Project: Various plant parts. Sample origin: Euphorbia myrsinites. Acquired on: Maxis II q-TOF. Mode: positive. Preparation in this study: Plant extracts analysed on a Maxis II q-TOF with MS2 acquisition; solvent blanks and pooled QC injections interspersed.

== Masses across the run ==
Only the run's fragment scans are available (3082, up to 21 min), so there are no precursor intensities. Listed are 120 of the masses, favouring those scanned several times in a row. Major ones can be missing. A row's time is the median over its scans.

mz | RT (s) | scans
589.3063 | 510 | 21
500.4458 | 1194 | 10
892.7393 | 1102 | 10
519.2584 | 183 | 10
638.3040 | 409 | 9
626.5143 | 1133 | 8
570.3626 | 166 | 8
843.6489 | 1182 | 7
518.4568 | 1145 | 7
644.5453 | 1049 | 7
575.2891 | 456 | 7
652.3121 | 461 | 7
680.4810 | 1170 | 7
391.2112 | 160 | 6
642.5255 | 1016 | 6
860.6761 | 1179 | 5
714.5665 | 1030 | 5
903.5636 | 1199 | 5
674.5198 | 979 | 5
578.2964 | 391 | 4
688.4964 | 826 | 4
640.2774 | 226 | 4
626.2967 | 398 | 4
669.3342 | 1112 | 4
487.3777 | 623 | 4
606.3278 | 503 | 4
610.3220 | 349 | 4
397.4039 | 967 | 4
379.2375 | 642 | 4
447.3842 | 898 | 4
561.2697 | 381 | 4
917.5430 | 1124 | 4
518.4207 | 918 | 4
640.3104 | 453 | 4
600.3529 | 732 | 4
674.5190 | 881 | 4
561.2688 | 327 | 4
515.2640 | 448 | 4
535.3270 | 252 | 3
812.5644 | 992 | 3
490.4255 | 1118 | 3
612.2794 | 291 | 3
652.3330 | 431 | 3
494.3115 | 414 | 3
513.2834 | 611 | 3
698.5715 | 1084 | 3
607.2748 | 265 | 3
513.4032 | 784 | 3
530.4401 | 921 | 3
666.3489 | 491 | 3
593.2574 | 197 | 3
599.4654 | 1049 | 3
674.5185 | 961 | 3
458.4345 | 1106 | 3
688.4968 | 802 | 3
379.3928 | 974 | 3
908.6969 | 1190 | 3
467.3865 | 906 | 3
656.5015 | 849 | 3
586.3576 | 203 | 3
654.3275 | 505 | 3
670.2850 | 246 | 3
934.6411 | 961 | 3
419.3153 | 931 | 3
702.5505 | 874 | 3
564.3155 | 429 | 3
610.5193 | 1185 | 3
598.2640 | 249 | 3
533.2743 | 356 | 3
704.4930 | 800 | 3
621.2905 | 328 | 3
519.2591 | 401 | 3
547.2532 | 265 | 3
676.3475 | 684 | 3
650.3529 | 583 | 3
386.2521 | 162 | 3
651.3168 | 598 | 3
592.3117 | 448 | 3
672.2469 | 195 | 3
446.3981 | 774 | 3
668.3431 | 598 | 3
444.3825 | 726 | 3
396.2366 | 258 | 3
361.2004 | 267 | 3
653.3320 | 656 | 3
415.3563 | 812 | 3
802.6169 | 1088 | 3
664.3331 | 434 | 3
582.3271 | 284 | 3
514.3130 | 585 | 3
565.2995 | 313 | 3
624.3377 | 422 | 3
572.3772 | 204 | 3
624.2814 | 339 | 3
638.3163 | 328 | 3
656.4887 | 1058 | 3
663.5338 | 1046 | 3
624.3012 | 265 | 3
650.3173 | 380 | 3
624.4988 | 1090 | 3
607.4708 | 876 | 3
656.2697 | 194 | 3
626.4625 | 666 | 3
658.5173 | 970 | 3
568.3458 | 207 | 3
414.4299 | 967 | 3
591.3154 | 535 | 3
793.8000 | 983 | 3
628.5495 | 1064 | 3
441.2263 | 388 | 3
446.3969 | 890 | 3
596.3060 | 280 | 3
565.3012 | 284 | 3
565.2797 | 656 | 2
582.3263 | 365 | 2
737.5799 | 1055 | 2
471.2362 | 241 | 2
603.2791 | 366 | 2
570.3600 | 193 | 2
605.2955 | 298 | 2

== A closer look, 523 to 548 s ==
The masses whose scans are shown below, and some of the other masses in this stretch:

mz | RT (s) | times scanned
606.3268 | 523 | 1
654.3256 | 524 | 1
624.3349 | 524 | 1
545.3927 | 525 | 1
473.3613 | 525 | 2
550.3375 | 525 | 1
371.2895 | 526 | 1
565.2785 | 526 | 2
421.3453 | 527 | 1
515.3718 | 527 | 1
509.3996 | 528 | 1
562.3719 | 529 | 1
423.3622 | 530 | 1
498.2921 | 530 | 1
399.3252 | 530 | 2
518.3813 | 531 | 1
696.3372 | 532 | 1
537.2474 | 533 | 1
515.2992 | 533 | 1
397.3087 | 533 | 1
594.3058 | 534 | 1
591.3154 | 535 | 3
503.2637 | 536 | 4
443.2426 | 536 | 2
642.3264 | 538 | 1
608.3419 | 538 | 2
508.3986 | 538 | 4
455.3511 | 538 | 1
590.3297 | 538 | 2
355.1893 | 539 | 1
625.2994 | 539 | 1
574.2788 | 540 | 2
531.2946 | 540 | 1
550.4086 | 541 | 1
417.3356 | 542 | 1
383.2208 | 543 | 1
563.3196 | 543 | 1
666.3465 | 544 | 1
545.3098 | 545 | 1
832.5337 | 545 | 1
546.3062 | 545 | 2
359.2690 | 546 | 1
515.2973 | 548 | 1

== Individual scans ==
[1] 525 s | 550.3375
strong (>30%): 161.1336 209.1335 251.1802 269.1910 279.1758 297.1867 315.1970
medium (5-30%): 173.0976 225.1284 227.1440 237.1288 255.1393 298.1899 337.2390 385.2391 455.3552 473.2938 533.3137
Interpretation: No annotation.

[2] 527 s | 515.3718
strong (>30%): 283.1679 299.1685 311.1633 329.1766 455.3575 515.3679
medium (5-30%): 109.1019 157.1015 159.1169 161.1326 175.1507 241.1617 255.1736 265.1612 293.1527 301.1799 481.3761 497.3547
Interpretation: Ion formula probably C32H51O5+.

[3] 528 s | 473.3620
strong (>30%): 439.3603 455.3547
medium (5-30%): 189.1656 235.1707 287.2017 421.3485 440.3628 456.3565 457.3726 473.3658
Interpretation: Composition C30H49O4+; not identified further. This scan alone may not settle the call.

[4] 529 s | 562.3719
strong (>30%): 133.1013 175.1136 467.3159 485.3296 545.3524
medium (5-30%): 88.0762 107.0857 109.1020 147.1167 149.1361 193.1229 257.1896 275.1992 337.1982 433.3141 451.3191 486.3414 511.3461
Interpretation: Composition C32H52NO7+; not identified further.
Peak formulas, by exact mass:
  107.0857 C8H11+
  147.1167 C11H15+
  257.1896 C18H25O+
  275.1992 C18H27O2+
  337.1982 C19H29O5+
  433.3141 C23H45O7+
  451.3191 C30H43O3+
  467.3159 C30H43O4+
  485.3296 C26H47NO7+•
  486.3414 C26H48NO7+
  511.3461 C28H49NO7+•

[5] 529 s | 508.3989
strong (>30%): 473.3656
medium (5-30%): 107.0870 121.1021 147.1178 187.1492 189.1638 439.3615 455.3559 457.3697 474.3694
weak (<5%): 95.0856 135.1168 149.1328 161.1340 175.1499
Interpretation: Composition C30H54NO5+; not identified further. This scan alone may not settle the call.

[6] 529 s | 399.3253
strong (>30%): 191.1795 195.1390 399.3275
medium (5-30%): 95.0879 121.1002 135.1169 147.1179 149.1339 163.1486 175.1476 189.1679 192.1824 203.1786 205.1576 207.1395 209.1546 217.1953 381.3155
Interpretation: Precursor loses H2O to 381.3155. Low-mass fragments fit 135.1169 C10H15+.

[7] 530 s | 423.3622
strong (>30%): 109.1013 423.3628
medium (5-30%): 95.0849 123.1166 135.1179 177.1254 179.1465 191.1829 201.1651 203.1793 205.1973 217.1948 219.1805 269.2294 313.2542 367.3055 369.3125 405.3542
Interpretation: Composition C30H47O+; not identified further.
Peak formulas, by exact mass:
  95.0849 C7H11+
  109.1013 C8H13+
  123.1166 C9H15+
  203.1793 C15H23+
  217.1948 C16H25+
  369.3125 C26H41O+
  423.3628 C30H47O+ (precursor)

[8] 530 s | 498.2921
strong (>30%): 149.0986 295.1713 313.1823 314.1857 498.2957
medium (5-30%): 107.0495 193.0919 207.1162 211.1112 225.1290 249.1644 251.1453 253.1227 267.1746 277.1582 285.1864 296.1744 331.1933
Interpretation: Low-mass fragments fit 107.0495 C7H7O+.

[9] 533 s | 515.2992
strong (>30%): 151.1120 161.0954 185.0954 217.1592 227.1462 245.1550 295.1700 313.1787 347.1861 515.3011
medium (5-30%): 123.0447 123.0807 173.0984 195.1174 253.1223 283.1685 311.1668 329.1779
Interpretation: Low-mass fragments fit 151.1120 C10H15O+, 123.0807 C8H11O+.

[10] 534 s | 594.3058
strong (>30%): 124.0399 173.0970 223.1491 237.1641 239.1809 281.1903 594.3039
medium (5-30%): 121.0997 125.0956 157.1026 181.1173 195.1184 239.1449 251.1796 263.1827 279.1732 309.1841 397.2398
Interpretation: Unassigned.

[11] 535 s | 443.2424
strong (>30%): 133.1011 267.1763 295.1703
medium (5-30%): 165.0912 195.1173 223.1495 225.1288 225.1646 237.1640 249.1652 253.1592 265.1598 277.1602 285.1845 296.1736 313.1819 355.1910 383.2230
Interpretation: Low-mass fragments fit 165.0912 C10H13O2+.

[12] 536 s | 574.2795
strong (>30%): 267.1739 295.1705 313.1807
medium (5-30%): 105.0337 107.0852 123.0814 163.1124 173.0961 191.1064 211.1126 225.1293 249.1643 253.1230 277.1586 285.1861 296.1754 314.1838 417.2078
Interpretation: Low-mass fragments fit 107.0852 C8H11+.

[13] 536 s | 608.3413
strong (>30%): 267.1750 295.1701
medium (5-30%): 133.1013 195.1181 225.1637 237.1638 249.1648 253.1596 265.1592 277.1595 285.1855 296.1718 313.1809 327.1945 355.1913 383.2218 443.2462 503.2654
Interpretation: Ion formula probably C32H50NO10+. This ion alone may not settle the call.

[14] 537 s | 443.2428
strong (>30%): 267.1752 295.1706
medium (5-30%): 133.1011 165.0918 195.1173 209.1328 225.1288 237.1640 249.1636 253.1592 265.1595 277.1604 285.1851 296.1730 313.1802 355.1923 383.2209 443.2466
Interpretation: Precursor loses C2H4O2 to 383.2209.

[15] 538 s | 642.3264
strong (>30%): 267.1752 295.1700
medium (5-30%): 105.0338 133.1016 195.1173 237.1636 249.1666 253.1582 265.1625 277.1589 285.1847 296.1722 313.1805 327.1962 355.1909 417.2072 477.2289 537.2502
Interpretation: Composition C35H48NO10+; not identified further.

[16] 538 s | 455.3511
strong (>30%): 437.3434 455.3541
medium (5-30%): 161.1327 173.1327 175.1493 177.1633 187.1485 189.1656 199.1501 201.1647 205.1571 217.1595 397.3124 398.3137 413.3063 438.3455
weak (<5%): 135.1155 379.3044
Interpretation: Low-mass fragments fit 173.1327 C13H17+, 135.1155 C10H15+.

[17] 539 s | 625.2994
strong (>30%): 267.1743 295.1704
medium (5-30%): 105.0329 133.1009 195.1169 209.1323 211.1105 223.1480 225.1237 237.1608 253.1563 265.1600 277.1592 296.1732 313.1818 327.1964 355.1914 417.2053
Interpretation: Composition C35H45O10+; not identified further. This ion alone may not settle the call.

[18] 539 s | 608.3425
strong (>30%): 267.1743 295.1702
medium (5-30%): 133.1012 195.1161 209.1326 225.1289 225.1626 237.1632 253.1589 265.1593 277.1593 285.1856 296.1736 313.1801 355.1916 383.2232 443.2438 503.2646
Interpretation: Composition C32H50NO10+; not identified further. This ion alone may not settle the call.

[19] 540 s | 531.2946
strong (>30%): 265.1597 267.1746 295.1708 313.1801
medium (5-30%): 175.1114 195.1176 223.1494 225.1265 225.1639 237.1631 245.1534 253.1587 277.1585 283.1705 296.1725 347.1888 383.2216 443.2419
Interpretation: Ion formula probably C30H43O8+.
Peak formulas, by exact mass:
  175.1114 C12H15O+
  225.1265 C16H17O+
  225.1639 C17H21+
  237.1631 C18H21+
  245.1534 C16H21O2+
  253.1587 C18H21O+
  267.1746 C19H23O+
  277.1585 C20H21O+
  313.1801 C20H25O3+
  383.2216 C24H31O4+
  443.2419 C26H35O6+

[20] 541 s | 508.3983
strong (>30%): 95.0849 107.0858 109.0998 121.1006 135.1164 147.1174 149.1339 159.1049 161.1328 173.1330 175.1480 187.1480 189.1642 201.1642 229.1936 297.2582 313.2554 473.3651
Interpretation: Composition C30H54NO5+; not identified further. This scan alone may not settle the call.

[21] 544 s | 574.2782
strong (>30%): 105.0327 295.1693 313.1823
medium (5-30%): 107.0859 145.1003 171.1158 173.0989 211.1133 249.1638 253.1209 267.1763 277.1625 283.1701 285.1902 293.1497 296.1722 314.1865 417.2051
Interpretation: Composition C34H40NO7+; not identified further.
Peak formulas, by exact mass:
  105.0327 C7H5O+
  107.0859 C8H11+
  145.1003 C11H13+
  171.1158 C13H15+
  249.1638 C19H21+
  253.1209 C17H17O2+
  277.1625 C13H25O6+
  295.1693 C20H23O2+
  313.1823 C23H23N+•
  417.2051 C27H29O4+

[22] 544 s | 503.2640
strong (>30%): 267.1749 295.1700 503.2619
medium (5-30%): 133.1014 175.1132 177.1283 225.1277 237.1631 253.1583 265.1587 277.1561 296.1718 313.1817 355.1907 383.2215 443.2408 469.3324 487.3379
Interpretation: Precursor loses C2H4O2 to 443.2408.

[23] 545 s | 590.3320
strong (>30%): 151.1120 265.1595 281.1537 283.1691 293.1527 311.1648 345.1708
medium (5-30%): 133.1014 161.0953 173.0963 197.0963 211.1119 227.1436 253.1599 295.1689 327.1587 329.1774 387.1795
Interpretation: Ion formula probably C32H48NO9+. This scan alone may not settle the call.
Peak formulas, by exact mass:
  151.1120 C10H15O+
  161.0953 C11H13O+
  173.0963 C12H13O+
  197.0963 C14H13O+
  211.1119 C15H15O+
  281.1537 C19H21O2+
  283.1691 C19H23O2+
  293.1527 C20H21O2+
  295.1689 C20H23O2+
  311.1648 C23H21N+•
  327.1587 C20H23O4+
  329.1774 C13H29O9+
  387.1795 C22H27O6+

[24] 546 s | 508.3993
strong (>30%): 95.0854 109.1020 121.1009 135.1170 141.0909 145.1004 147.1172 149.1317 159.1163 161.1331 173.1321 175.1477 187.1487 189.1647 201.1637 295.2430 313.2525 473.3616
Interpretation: Ion C30H54NO5+, likely [M+NH4]+ of C30H50O5; structure open.
Peak formulas, by exact mass:
  95.0854 C7H11+
  135.1170 C10H15+
  141.0909 C8H13O2+
  145.1004 C11H13+
  159.1163 C12H15+
  173.1321 C13H17+
  175.1477 C13H19+
  201.1637 C15H21+
  473.3616 C30H49O4+

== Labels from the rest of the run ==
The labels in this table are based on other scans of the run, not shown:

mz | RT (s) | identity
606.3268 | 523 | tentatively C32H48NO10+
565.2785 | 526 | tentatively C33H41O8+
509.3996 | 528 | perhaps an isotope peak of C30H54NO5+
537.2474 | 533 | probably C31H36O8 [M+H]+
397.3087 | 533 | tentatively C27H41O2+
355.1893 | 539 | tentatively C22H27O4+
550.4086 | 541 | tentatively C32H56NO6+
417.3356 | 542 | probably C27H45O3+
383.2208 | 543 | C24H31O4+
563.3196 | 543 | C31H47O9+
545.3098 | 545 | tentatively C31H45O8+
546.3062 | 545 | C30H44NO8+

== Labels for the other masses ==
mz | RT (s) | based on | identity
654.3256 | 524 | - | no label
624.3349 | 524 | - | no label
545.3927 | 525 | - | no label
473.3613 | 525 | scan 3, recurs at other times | probably C30H49O4+ (perhaps background, or a peak's tail)
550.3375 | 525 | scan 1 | no label
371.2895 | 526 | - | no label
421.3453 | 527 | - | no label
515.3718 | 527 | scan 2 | tentatively C32H51O5+
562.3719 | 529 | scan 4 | C32H52NO7+
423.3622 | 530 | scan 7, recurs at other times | C30H47O+ (perhaps background, or a peak's tail)
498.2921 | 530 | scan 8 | no label
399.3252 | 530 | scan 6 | no label
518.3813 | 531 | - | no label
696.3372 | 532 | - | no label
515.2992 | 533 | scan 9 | no label
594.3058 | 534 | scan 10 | no label
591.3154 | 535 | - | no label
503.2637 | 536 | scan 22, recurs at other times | no label (perhaps background, or a peak's tail)
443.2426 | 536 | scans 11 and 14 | no label
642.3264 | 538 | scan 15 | probably C35H48NO10+
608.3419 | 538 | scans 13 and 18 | tentatively C32H50NO10+
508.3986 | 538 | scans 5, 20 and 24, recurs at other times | probably C30H50O5 [M+NH4]+ (perhaps background, or a peak's tail)
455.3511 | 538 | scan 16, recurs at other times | no label (perhaps background, or a peak's tail)
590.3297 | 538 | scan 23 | tentatively C32H48NO9+
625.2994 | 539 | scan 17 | probably C35H45O10+
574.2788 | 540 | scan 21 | C34H40NO7+
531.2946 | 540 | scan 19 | tentatively C30H43O8+
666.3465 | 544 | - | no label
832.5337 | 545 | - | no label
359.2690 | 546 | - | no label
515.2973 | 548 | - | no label